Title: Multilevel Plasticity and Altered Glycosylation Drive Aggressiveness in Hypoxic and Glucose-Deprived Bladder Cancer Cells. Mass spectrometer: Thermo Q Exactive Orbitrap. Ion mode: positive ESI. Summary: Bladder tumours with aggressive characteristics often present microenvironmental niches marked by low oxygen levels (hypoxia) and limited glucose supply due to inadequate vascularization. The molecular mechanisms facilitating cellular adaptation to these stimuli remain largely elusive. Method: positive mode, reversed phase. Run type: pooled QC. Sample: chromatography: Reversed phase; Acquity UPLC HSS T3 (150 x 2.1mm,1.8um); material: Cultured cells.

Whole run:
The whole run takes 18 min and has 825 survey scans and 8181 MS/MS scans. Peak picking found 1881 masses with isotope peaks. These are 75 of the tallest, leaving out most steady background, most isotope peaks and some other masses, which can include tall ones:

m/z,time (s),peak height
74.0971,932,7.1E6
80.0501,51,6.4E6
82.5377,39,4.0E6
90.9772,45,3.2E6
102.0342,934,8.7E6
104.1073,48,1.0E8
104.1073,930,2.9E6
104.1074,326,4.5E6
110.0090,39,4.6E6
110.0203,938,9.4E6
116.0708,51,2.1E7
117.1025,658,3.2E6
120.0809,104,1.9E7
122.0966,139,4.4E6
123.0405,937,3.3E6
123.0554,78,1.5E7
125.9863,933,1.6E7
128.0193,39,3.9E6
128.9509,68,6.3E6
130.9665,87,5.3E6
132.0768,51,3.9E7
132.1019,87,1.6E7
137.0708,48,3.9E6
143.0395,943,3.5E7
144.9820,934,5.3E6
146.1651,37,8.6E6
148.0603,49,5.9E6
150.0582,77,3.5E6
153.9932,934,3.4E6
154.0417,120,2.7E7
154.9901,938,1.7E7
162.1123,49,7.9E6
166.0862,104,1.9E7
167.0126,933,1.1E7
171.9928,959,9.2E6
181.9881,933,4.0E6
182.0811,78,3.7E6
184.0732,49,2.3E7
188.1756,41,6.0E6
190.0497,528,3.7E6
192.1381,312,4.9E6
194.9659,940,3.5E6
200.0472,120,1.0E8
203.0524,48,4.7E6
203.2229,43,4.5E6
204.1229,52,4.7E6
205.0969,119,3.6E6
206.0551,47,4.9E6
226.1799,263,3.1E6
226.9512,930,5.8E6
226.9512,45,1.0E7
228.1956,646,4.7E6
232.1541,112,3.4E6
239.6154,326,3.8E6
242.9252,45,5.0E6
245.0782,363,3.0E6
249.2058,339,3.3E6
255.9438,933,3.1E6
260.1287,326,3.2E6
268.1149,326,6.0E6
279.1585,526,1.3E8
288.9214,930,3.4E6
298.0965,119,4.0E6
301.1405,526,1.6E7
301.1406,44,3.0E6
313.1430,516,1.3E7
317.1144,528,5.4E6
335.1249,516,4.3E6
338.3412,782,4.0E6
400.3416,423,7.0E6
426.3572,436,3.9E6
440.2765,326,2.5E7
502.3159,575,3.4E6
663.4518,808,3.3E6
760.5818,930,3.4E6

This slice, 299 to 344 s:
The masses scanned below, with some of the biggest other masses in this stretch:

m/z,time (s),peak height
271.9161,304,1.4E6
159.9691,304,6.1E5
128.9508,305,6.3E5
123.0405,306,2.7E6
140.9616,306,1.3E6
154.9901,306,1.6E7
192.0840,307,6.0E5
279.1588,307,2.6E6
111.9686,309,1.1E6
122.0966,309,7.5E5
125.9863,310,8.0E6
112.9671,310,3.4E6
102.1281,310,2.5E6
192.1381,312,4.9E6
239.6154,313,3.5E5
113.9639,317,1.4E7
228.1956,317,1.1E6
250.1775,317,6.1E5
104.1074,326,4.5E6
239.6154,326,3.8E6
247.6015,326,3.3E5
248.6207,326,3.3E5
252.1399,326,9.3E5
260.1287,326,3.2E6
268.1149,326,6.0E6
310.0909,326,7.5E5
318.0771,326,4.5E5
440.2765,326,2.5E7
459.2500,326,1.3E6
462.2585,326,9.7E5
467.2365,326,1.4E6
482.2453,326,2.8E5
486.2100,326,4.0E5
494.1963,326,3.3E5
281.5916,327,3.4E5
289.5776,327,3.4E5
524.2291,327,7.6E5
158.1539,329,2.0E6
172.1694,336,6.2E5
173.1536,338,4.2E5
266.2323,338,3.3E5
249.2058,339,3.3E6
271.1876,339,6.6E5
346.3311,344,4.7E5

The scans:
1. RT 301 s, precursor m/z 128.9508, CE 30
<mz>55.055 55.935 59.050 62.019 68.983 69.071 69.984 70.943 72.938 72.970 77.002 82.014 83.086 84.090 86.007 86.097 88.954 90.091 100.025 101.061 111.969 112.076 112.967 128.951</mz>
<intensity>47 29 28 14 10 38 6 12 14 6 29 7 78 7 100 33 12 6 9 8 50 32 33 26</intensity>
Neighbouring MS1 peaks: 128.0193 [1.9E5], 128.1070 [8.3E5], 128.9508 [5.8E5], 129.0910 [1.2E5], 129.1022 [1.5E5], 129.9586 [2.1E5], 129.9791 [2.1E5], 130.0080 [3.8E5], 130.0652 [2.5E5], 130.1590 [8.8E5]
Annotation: No confident match or formula.

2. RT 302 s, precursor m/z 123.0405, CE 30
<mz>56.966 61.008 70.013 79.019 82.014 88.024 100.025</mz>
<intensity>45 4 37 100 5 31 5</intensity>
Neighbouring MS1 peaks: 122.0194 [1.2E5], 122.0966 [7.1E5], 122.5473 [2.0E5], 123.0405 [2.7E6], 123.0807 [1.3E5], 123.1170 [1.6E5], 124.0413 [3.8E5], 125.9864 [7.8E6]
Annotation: Likely magnesium adduct ion: MgC4H7N2O+. Estimated probability 0.75.

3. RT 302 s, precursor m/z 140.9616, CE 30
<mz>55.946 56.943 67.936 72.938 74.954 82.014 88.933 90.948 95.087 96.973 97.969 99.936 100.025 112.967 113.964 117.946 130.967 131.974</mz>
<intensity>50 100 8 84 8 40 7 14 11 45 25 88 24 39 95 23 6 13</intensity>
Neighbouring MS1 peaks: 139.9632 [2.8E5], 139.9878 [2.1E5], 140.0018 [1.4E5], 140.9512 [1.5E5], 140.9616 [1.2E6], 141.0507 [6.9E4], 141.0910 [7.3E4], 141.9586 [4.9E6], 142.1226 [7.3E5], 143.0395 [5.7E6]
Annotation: Reads as inorganic or metal-containing ion. Estimated probability 0.80.

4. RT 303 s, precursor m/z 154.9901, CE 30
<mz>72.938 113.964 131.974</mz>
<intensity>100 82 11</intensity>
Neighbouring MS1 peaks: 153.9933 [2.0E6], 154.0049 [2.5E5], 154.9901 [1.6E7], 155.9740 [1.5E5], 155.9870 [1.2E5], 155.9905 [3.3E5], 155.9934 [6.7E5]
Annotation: Reads as inorganic or metal-containing ion. Estimated probability 0.80.

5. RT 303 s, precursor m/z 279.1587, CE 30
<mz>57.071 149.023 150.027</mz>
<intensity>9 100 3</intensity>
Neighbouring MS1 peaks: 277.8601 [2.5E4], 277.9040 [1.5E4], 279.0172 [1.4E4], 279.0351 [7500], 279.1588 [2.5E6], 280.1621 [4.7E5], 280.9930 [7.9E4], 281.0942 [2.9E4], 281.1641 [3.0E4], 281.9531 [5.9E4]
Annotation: Tentatively Dibutyl phthalate, CCCCOC(=O)c1ccccc1C(=O)OCCCC or a related isomer (C16H22O4, [M+H]+). Estimated probability 0.68.
Peak formulas, by exact mass:
  57.071: C4H9+
  149.023: C8H5O3+

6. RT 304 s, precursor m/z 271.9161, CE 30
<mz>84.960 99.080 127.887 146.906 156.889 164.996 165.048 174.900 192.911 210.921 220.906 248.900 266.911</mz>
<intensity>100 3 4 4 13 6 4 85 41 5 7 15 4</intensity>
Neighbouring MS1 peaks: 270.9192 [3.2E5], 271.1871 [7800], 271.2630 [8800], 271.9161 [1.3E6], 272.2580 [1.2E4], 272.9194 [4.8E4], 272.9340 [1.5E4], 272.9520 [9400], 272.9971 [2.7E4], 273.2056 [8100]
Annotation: Reads as inorganic or metal-containing ion. Estimated probability 0.80.

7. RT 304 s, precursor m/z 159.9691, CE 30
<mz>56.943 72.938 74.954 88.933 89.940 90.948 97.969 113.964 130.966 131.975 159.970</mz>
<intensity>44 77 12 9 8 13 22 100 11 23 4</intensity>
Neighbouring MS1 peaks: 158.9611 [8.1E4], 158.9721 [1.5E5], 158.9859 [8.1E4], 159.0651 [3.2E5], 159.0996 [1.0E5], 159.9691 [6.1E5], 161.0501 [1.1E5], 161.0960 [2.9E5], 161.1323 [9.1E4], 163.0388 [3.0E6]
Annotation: Reads as inorganic or metal-containing ion. Estimated probability 0.80.

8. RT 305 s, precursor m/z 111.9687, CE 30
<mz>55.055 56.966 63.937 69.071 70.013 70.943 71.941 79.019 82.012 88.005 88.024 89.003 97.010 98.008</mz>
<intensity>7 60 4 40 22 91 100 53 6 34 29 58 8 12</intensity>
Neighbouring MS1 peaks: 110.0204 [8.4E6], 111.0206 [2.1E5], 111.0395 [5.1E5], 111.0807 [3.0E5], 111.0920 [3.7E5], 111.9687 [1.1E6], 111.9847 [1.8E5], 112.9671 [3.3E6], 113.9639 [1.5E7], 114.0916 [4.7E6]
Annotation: Unassigned.

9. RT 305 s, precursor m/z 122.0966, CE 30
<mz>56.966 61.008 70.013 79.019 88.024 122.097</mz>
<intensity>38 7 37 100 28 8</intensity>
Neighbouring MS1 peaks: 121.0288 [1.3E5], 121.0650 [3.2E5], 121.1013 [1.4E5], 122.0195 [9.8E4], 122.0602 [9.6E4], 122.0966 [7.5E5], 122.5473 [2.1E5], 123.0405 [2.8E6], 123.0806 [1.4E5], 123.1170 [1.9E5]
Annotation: Tentative composition C8H12N+. The call may need more than this one scan. Some main peaks are unassigned, so the spectrum may be mixed.

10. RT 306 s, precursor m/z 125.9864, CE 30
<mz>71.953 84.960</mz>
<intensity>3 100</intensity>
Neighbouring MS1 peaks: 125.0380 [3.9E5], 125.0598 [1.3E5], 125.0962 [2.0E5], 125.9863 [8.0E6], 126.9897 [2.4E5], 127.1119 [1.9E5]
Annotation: Reads as inorganic or metal-containing ion. Estimated probability 0.80.

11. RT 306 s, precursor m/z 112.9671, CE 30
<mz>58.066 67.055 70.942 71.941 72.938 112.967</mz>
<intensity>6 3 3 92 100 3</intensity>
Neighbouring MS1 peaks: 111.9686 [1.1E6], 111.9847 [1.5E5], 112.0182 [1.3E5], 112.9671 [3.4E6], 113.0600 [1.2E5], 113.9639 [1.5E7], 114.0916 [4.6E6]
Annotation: Reads as inorganic or metal-containing ion. Estimated probability 0.80.

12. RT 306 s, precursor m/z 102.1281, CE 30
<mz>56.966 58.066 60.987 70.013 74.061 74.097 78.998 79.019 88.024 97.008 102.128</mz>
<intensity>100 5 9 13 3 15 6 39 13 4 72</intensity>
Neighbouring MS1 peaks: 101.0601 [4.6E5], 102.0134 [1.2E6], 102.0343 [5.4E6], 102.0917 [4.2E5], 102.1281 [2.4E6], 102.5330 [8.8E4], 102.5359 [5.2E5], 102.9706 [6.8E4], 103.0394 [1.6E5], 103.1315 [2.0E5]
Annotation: Tentative composition C6H16N+. The call may need more than this one scan. Some main peaks are unassigned, so the spectrum may be mixed. The spectrum may be mixed.

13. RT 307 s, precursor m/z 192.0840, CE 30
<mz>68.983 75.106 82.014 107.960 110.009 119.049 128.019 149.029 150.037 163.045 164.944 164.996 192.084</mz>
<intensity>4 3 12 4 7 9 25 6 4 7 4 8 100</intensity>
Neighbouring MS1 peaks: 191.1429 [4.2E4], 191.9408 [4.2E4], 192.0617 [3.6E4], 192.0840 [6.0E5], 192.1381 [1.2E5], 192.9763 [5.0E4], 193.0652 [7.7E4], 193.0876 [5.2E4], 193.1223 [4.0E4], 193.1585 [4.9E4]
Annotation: Tentative composition C11H14NS+. The call may need more than this one scan.

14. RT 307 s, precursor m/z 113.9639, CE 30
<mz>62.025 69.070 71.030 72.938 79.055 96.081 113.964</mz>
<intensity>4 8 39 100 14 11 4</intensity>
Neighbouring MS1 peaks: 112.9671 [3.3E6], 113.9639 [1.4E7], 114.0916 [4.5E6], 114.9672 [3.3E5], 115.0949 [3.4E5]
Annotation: No annotation.

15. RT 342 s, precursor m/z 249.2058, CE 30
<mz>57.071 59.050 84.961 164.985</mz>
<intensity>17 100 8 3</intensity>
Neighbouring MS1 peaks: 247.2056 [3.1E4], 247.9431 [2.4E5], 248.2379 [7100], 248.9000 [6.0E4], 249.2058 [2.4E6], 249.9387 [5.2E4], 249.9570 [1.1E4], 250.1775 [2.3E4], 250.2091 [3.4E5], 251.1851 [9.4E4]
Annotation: Tentative formulas, best first: C13H29O4+ 0.77. The first would be C13H28O4 as [M+H]+. If C13H29O4+: peaks explained: 59.050 C3H7O+, 57.071 C4H9+.

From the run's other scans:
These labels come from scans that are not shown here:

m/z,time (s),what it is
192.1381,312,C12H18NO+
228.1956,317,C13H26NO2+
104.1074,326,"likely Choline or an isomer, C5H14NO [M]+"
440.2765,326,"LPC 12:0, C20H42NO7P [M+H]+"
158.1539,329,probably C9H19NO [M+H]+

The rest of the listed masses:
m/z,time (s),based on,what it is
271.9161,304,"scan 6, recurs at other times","probably an inorganic or metal-containing ion (perhaps background, or a peak's tail)"
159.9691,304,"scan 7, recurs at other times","probably an inorganic or metal-containing ion (perhaps background, or a peak's tail)"
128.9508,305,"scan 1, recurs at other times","unknown (perhaps background, or a peak's tail)"
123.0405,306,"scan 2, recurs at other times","probably a magnesium adduct ion (perhaps background, or a peak's tail)"
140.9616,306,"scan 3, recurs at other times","probably an inorganic or metal-containing ion (perhaps background, or a peak's tail)"
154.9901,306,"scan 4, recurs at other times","probably an inorganic or metal-containing ion (perhaps background, or a peak's tail)"
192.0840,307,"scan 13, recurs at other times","tentatively C11H14NS+ (perhaps background, or a peak's tail)"
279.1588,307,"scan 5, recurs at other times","tentatively Dibutyl phthalate or an isomer, C16H22O4 [M+H]+, usually a lab contaminant (perhaps background, or a peak's tail)"
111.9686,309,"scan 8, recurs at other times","unknown (perhaps background, or a peak's tail)"
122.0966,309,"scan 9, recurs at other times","tentatively C8H12N+ (the spectrum may be mixed) (perhaps background, or a peak's tail)"
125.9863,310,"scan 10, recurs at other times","probably an inorganic or metal-containing ion (perhaps background, or a peak's tail)"
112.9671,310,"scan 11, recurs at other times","probably an inorganic or metal-containing ion (perhaps background, or a peak's tail)"
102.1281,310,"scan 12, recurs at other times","tentatively C6H16N+ (the spectrum may be mixed) (perhaps background, or a peak's tail)"
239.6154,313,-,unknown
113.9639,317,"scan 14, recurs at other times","unknown (perhaps background, or a peak's tail)"
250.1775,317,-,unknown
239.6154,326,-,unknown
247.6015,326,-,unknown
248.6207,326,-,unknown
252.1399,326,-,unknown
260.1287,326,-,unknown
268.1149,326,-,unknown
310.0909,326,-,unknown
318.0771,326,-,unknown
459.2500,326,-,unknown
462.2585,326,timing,probably [M+Na]+ of the molecule that gives 440.2765 (LPC 12:0)
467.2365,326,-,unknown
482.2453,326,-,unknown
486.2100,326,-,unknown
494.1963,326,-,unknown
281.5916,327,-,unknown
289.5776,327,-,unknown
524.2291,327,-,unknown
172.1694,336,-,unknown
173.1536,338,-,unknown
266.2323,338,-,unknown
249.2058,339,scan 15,unknown
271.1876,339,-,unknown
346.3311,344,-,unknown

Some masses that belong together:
- At 326 s, 2 masses probably come from one molecule, LPC 12:0 (C20H42NO7P): 440.2765 [M+H]+ and 462.2585 [M+Na]+.